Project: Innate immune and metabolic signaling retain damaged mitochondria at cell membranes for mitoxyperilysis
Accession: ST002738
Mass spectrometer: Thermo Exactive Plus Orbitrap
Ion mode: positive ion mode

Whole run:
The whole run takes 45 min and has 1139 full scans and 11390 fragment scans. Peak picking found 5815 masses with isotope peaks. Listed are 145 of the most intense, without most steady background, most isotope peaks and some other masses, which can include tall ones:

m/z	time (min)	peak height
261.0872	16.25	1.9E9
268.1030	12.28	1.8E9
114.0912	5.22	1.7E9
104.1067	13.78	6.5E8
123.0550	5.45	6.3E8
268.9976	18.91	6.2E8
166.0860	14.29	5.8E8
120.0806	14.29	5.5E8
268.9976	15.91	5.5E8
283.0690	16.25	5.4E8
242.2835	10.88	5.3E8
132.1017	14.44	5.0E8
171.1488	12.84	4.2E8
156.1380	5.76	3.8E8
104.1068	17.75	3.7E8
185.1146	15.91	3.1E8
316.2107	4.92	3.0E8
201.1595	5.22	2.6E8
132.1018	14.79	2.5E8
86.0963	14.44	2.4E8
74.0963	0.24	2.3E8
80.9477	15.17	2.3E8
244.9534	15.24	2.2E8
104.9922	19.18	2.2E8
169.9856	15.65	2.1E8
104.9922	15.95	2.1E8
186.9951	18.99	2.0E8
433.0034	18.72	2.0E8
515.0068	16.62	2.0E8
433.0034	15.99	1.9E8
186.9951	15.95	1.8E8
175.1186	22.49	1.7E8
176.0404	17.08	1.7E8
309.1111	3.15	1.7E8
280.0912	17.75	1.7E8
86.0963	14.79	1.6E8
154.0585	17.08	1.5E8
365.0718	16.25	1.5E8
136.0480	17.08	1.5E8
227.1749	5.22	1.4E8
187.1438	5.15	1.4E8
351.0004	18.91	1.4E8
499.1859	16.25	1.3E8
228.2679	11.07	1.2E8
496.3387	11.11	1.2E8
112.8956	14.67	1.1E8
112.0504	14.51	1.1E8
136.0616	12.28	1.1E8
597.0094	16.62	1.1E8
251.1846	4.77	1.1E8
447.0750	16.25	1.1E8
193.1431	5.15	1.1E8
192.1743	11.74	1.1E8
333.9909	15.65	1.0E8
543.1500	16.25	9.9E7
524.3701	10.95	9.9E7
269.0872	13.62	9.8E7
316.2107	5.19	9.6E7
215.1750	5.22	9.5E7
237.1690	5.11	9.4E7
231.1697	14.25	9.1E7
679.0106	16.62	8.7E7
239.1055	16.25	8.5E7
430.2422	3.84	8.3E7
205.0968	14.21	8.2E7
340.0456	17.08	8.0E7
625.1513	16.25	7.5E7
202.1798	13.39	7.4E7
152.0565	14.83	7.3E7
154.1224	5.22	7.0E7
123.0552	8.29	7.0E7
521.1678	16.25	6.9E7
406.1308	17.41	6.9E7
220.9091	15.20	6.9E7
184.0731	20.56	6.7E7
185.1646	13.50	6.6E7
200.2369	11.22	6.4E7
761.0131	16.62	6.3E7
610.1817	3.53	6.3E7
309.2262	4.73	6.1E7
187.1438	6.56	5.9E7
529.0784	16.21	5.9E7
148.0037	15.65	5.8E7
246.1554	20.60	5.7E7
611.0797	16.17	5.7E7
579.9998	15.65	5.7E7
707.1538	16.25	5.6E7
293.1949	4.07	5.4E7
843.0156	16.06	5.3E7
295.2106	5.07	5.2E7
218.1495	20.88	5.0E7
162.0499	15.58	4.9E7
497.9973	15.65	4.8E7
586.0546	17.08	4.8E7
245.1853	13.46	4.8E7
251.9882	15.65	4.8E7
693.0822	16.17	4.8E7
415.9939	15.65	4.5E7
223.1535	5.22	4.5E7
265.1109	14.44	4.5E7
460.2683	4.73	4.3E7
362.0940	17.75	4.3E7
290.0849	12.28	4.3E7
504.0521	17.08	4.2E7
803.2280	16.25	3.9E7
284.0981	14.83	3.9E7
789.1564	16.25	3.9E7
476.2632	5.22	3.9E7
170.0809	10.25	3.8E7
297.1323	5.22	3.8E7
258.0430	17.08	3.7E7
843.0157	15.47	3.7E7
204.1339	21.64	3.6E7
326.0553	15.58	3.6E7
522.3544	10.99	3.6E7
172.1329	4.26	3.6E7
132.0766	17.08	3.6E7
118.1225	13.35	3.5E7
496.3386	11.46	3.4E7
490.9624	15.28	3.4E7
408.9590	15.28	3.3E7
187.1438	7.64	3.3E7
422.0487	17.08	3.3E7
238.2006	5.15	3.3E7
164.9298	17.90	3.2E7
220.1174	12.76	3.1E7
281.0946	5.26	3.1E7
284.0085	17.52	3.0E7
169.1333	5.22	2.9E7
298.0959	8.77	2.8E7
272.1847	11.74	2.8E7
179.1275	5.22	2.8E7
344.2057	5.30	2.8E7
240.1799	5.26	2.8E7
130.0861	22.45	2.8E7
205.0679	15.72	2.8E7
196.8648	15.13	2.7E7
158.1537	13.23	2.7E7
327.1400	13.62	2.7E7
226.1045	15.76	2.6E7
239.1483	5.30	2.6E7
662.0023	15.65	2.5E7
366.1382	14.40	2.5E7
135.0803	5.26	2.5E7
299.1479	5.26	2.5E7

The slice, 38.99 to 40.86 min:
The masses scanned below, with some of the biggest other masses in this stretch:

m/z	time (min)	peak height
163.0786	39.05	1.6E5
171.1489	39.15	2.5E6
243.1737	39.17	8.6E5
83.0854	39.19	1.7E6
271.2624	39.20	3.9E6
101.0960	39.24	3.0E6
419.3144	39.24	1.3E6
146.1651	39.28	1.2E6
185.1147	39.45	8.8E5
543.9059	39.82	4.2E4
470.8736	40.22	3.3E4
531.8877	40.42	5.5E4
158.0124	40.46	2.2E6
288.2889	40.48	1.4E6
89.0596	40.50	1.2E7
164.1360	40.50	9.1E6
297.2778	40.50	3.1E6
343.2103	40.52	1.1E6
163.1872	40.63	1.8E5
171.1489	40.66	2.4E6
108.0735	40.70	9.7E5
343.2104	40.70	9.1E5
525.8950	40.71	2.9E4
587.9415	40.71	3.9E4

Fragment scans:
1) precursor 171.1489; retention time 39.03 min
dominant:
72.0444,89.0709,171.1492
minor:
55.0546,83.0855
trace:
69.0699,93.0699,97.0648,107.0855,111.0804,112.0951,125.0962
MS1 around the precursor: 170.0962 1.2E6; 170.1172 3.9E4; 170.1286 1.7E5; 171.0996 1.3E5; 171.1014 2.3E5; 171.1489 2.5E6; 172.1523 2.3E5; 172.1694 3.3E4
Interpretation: Ion C9H19N2O+, likely [M+H]+ of C9H18N2O; structure open.
Possible structures for C9H18N2O [M+H]+ (probability): 3-Cyclohexyl-1,1-dimethylurea, CN(C)C(=O)NC1CCCCC1 0.49 | not listed 0.51
Peaks: 171.1492 C9H19N2O+ precursor | 89.0709 C3H9N2O+ | 83.0855 C6H11+ | 72.0444 C3H6NO+ | 69.0699 C5H9+ | 55.0546 C4H7+

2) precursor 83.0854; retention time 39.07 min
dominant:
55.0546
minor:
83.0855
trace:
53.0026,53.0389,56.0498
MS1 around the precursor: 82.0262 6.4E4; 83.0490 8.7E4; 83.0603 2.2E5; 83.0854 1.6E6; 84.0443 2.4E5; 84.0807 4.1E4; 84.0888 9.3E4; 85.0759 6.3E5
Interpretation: Composition C6H11+; not identified further. Possibly formed in the source.
Peaks: 83.0855 C6H11+ precursor | 55.0546 C4H7+

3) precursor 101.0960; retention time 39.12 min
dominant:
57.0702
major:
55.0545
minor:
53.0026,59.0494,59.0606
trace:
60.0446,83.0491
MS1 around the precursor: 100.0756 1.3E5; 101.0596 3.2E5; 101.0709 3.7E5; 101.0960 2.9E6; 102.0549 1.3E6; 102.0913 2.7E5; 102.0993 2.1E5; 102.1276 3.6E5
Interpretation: Ion C6H13O+, likely [M+H]+ of C6H12O; structure open.
Possible structures (probability): n-Butyl vinyl ether, C=COCCCC as [M+H]+ 0.16 | 2-Butoxyethanol, CCCCOCCO as [M+H-H2O]+ 0.04 | 1-ethenoxy-2-methylpropane, C=COCC(C)C as [M+H]+ 0.04 | 3-methylpentanal, CCC(C)CC=O as [M+H]+ 0.03 | 3,3-Dimethylbutyraldehyde, CC(C)(C)CC=O as [M+H]+ 0.03 | not listed 0.70
Peaks: 59.0494 C3H7O+ | 57.0702 C4H9+ | 55.0545 C4H7+

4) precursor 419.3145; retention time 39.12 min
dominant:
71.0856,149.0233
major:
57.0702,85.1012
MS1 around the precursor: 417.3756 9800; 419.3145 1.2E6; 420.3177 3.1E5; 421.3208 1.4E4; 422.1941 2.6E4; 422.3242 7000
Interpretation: Level 4: C26H43O4+.
Peaks: 149.0233 C8H5O3+ | 85.1012 C6H13+ | 71.0856 C5H11+ | 57.0702 C4H9+

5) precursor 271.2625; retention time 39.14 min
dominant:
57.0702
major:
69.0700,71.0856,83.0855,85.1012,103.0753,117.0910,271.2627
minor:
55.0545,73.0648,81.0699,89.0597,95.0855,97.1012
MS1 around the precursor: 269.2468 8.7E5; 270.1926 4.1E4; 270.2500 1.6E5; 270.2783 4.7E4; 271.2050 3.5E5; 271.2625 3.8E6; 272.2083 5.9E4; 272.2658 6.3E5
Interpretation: Composition C17H35O2+; not identified further. Class: Fatty Acyls.
Peaks: 271.2627 C17H35O2+ precursor | 117.0910 C6H13O2+ | 103.0753 C5H11O2+ | 97.1012 C7H13+ | 95.0855 C7H11+ | 85.1012 C6H13+ | 83.0855 C6H11+ | 81.0699 C6H9+ | 73.0648 C4H9O+ | 71.0856 C5H11+ | 69.0700 C5H9+ | 57.0702 C4H9+ | 55.0545 C4H7+

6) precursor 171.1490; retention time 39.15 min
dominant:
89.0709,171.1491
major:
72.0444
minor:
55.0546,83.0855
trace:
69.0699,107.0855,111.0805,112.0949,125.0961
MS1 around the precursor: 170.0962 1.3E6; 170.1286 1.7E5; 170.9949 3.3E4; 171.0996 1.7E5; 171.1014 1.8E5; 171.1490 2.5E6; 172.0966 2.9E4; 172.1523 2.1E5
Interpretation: Ion C9H19N2O+, likely [M+H]+ of C9H18N2O; structure open.
Possible structures for C9H18N2O [M+H]+ (probability): 3-Cyclohexyl-1,1-dimethylurea, CN(C)C(=O)NC1CCCCC1 0.28 | not listed 0.72
Peaks: 171.1491 C9H19N2O+ precursor | 89.0709 C3H9N2O+ | 83.0855 C6H11+ | 72.0444 C3H6NO+ | 55.0546 C4H7+

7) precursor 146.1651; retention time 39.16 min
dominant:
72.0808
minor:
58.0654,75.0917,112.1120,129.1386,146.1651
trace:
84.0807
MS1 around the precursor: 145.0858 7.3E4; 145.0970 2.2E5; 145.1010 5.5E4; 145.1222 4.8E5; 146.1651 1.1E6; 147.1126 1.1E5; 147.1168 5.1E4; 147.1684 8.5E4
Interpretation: [M+H]+, C7H19N3, C(CCN)NCCCCN, spermidine [level 2]. Compound class: Organonitrogen compounds.
Peaks: 146.1651 C7H20N3+ precursor | 129.1386 C7H17N2+ | 75.0917 C3H11N2+ | 72.0808 C4H10N+ from *CCCCN | 58.0654 C3H8N+

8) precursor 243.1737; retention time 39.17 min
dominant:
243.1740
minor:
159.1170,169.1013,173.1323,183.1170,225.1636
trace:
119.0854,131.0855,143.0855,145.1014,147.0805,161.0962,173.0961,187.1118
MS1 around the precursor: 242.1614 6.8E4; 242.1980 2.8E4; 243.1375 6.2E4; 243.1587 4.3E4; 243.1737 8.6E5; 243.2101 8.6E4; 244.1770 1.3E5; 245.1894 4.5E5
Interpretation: Composition C17H23O+; not identified further.
Possible structures (probability): falcarindiol, C=CC(O)C#CC#CC(O)C=CCCCCCCC as [M+H-H2O]+ 0.08 | 1,1,4a,6-tetramethyl-2,3,4,9a-tetrahydrofluoren-9-one, Cc1ccc2c(c1)C1(C)CCCC(C)(C)C1C2=O as [M+H]+ 0.05 | not listed 0.87
Peaks: 243.1740 C17H23O+ precursor | 225.1636 C17H21+ | 187.1118 C13H15O+ | 183.1170 C14H15+ | 173.1323 C13H17+ | 173.0961 C12H13O+ | 169.1013 C13H13+ | 161.0962 C11H13O+ | 159.1170 C12H15+ | 147.0805 C10H11O+ | 145.1014 C11H13+ | 143.0855 C11H11+ | 131.0855 C10H11+ | 119.0854 C9H11+

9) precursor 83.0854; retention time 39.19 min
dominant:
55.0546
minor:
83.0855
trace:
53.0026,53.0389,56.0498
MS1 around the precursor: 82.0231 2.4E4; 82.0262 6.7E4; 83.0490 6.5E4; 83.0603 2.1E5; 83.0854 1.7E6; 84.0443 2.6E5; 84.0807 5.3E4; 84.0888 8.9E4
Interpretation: Composition C6H11+; not identified further. Possibly formed in the source.
Peaks: 83.0855 C6H11+ precursor | 55.0546 C4H7+

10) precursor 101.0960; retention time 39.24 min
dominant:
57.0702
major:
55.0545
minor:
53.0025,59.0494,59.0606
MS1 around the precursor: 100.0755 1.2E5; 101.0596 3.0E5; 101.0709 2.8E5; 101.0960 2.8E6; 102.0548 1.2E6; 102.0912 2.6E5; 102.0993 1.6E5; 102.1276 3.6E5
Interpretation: Ion C6H13O+, likely [M+H]+ of C6H12O; structure open. Class: Organooxygen compounds.
Possible structures (probability): n-Butyl vinyl ether, C=COCCCC as [M+H]+ 0.16 | 2-Butoxyethanol, CCCCOCCO as [M+H-H2O]+ 0.04 | 1-ethenoxy-2-methylpropane, C=COCC(C)C as [M+H]+ 0.04 | 3-methylpentanal, CCC(C)CC=O as [M+H]+ 0.03 | 3,3-Dimethylbutyraldehyde, CC(C)(C)CC=O as [M+H]+ 0.03 | not listed 0.70
Peaks: 59.0494 C3H7O+ | 57.0702 C4H9+ | 55.0545 C4H7+

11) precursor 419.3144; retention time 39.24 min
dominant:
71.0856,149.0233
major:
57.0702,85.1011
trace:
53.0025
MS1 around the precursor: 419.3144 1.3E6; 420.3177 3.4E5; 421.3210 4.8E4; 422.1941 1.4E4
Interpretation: Precursor ion composition C26H43O4+; no structure assigned.
Peaks: 149.0233 C8H5O3+ | 85.1011 C6H13+ | 71.0856 C5H11+ | 57.0702 C4H9+

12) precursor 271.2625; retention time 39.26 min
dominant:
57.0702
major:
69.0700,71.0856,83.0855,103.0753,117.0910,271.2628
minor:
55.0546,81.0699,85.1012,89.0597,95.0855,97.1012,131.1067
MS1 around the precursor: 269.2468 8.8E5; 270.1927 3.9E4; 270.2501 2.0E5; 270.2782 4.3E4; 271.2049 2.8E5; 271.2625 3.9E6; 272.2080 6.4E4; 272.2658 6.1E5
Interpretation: Composition C17H35O2+; not identified further. Class: Fatty Acyls.
Peaks: 271.2628 C17H35O2+ precursor | 131.1067 C7H15O2+ | 117.0910 C6H13O2+ | 103.0753 C5H11O2+ | 97.1012 C7H13+ | 95.0855 C7H11+ | 85.1012 C6H13+ | 83.0855 C6H11+ | 81.0699 C6H9+ | 71.0856 C5H11+ | 69.0700 C5H9+ | 57.0702 C4H9+ | 55.0546 C4H7+

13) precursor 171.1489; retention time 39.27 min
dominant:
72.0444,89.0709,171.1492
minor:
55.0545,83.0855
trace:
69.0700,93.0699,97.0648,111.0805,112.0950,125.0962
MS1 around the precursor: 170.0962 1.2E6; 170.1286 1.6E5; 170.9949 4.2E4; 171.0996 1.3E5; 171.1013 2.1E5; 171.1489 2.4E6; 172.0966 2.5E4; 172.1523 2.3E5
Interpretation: Ion C9H19N2O+, likely [M+H]+ of C9H18N2O; structure open.
Possible structures for C9H18N2O [M+H]+ (probability): 3-Cyclohexyl-1,1-dimethylurea, CN(C)C(=O)NC1CCCCC1 0.49 | not listed 0.51
Peaks: 171.1492 C9H19N2O+ precursor | 89.0709 C3H9N2O+ | 83.0855 C6H11+ | 72.0444 C3H6NO+ | 55.0545 C4H7+

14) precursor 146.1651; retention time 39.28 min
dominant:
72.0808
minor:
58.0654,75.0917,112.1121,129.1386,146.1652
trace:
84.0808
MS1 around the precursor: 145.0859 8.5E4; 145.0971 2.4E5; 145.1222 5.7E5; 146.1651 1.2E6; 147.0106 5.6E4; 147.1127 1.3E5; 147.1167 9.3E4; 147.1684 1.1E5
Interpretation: Putatively spermidine (C7H19N3, [M+H]+): C(CN)CNCCCCN.
Peaks: 146.1652 C7H20N3+ precursor | 129.1386 C7H17N2+ | 75.0917 C3H11N2+ | 72.0808 C4H10N+ from *CCCCN | 58.0654 C3H8N+

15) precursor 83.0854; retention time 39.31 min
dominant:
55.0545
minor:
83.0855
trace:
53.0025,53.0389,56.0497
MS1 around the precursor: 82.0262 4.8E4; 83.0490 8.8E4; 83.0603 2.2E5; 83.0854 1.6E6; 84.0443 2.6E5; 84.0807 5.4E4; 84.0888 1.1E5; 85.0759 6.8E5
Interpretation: Composition C6H11+; not identified further. Possibly formed in the source.
Peaks: 83.0855 C6H11+ precursor | 55.0545 C4H7+

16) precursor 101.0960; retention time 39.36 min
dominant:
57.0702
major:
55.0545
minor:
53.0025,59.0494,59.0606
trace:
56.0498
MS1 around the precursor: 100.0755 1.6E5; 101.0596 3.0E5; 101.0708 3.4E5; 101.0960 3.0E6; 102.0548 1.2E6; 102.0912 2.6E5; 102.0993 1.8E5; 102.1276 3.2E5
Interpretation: Ion C6H13O+, likely [M+H]+ of C6H12O; structure open. Class: Organooxygen compounds.
Possible structures (probability): n-Butyl vinyl ether, C=COCCCC as [M+H]+ 0.16 | 2-Butoxyethanol, CCCCOCCO as [M+H-H2O]+ 0.04 | 1-ethenoxy-2-methylpropane, C=COCC(C)C as [M+H]+ 0.04 | 3-methylpentanal, CCC(C)CC=O as [M+H]+ 0.03 | 3,3-Dimethylbutyraldehyde, CC(C)(C)CC=O as [M+H]+ 0.03 | not listed 0.70
Peaks: 59.0494 C3H7O+ | 57.0702 C4H9+ | 55.0545 C4H7+

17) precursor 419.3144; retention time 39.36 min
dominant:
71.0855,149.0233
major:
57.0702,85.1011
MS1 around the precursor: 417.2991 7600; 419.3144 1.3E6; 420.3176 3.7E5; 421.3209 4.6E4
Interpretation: Precursor ion composition C26H43O4+; no structure assigned.
Peaks: 149.0233 C8H5O3+ | 85.1011 C6H13+ | 71.0855 C5H11+ | 57.0702 C4H9+

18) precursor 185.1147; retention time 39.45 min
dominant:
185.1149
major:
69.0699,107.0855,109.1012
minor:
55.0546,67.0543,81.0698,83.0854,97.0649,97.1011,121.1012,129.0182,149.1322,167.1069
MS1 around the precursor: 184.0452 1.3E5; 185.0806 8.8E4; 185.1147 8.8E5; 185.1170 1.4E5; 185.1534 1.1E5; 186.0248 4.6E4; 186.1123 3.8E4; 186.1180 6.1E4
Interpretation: Tentative formulas, best first: C8H18NaO3+, score 0.24.

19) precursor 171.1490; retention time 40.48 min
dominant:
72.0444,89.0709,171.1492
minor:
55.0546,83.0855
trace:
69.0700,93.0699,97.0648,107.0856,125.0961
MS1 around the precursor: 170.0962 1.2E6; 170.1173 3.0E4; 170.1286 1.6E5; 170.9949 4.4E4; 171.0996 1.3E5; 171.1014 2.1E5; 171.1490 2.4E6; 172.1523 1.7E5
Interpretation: Ion C9H19N2O+, likely [M+H]+ of C9H18N2O; structure open.
Possible structures for C9H18N2O [M+H]+ (probability): 3-Cyclohexyl-1,1-dimethylurea, CN(C)C(=O)NC1CCCCC1 0.28 | not listed 0.72
Peaks: 171.1492 C9H19N2O+ precursor | 89.0709 C3H9N2O+ | 83.0855 C6H11+ | 72.0444 C3H6NO+ | 55.0546 C4H7+

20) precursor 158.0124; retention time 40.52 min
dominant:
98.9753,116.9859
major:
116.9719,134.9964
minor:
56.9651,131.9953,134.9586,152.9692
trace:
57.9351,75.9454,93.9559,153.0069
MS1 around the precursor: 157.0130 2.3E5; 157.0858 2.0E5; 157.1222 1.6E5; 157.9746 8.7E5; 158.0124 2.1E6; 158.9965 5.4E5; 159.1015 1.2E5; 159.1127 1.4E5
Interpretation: Likely inorganic or metal-containing ion.

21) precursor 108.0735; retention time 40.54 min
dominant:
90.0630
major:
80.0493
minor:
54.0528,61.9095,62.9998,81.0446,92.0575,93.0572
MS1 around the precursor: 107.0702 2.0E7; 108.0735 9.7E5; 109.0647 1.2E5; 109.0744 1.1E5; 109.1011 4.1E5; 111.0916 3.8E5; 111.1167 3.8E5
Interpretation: Ion formula probably C4H11O3+. The selected precursor is its M+1 isotope peak.

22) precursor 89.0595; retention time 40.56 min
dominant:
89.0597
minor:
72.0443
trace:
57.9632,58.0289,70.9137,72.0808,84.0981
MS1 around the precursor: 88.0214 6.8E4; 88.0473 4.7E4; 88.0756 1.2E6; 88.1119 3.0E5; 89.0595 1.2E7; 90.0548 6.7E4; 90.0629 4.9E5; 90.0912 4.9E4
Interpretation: Ion formula probably C4H9O2+. Another ion of the same compound would help confirm this.

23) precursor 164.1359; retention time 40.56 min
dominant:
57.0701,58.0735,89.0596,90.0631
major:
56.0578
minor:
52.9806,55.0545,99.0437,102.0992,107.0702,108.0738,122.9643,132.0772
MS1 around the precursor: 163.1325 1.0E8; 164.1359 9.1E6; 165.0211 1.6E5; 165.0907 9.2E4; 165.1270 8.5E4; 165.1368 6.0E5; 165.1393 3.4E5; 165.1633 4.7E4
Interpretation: No confident match or formula.

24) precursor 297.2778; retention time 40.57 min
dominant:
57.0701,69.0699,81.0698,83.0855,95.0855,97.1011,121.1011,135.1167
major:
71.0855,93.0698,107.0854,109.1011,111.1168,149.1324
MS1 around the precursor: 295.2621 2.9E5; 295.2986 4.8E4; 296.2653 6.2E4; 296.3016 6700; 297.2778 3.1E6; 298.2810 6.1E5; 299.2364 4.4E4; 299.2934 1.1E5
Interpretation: Tentatively the lipid FA 18:1 methyl ester (C19H36O2, [M+H]+).
Peaks: 149.1324 C11H17+ | 135.1167 C10H15+ | 121.1011 C9H13+ | 111.1168 C8H15+ | 109.1011 C8H13+ | 107.0854 C8H11+ | 97.1011 C7H13+ | 95.0855 C7H11+ | 93.0698 C7H9+ | 83.0855 C6H11+ | 81.0698 C6H9+ | 71.0855 C5H11+ | 69.0699 C5H9+ | 57.0701 C4H9+

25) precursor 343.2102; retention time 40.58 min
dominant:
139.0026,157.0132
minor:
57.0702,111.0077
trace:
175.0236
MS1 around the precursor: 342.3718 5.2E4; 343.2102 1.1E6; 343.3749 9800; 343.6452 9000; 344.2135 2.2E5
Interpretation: [M+H]+ of C18H30O6; a weak lead is tributyl (Z)-prop-1-ene-1,2,3-tricarboxylate, CCCCOC(=O)C=C(CC(=O)OCCCC)C(=O)OCCCC or something close to it. Class: Carboxylic acids and derivatives.
Peaks: 157.0132 C6H5O5+ | 111.0077 C5H3O3+ | 57.0702 C4H9+

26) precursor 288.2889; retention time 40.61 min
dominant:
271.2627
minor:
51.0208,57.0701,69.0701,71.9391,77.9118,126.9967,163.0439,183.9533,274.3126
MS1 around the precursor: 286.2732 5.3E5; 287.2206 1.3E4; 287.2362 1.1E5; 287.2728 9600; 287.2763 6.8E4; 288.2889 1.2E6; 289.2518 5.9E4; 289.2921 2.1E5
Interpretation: [M+NH4]+ of C17H34O2; a weak lead is FA 17:0, CCCCCCCCCCCCCCCCC(=O)O or something close to it.
Peaks: 271.2627 C17H35O2+ | 69.0701 C5H9+ | 57.0701 C4H9+

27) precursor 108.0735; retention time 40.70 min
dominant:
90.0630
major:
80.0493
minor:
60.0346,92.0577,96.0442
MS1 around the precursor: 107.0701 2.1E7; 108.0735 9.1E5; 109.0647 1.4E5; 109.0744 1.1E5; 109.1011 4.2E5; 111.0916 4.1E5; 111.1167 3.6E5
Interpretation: Ion formula probably C4H11O3+. The selected precursor is its M+1 isotope peak.

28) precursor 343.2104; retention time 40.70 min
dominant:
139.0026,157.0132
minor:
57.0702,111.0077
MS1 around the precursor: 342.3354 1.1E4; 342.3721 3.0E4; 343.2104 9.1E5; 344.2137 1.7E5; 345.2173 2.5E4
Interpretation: [M+H]+ of C18H30O6; a weak lead is tributyl (Z)-prop-1-ene-1,2,3-tricarboxylate, CCCCOC(=O)C=C(CC(=O)OCCCC)C(=O)OCCCC or something close to it.
Peaks: 157.0132 C6H5O5+ | 111.0077 C5H3O3+ | 57.0702 C4H9+

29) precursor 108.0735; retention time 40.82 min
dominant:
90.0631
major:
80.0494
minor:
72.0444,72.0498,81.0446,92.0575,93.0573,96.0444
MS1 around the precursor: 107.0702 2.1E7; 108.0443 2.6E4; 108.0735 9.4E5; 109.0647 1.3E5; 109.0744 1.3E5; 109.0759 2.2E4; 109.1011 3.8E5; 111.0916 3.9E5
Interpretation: Ion formula probably C4H11O3+. The selected precursor is its M+1 isotope peak.

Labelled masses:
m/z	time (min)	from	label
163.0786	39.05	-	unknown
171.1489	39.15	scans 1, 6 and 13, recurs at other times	probably C9H18N2O [M+H]+ (perhaps background, or a peak's tail)
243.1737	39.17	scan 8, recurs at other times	C17H23O+ (perhaps background, or a peak's tail)
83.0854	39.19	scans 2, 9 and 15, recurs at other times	C6H11+ (perhaps background, or a peak's tail)
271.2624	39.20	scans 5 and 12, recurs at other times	C17H35O2+ (perhaps background, or a peak's tail)
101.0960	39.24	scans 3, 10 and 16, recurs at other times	probably C6H12O [M+H]+ (perhaps background, or a peak's tail)
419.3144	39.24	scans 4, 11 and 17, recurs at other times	C26H43O4+ (perhaps background, or a peak's tail)
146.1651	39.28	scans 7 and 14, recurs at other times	putatively spermidine, C7H19N3 [M+H]+ (perhaps background, or a peak's tail)
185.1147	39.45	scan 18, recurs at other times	unknown (perhaps background, or a peak's tail)
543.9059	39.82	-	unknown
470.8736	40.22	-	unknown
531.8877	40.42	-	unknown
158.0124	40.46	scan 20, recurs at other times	probably an inorganic or metal-containing ion (perhaps background, or a peak's tail)
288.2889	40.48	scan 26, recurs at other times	tentatively FA 17:0 or an isomer, C17H34O2 [M+NH4]+ (perhaps background, or a peak's tail)
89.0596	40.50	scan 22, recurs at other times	tentatively C4H9O2+ (perhaps background, or a peak's tail)
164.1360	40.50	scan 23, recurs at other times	unknown (perhaps background, or a peak's tail)
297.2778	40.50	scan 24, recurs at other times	tentatively FA 18:1 methyl ester, C19H36O2 [M+H]+ (perhaps background, or a peak's tail)
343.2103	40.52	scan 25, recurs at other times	tentatively tributyl (Z)-prop-1-ene-1,2,3-tricarboxylate or an isomer, C18H30O6 [M+H]+, usually a lab contaminant (perhaps background, or a peak's tail)
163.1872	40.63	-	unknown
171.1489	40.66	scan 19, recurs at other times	probably C9H18N2O [M+H]+ (perhaps background, or a peak's tail)
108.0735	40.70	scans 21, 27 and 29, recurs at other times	perhaps an isotope peak of C4H11O3+ (perhaps background, or a peak's tail)
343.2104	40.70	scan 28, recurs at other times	tentatively tributyl (Z)-prop-1-ene-1,2,3-tricarboxylate or an isomer, C18H30O6 [M+H]+, usually a lab contaminant (perhaps background, or a peak's tail)
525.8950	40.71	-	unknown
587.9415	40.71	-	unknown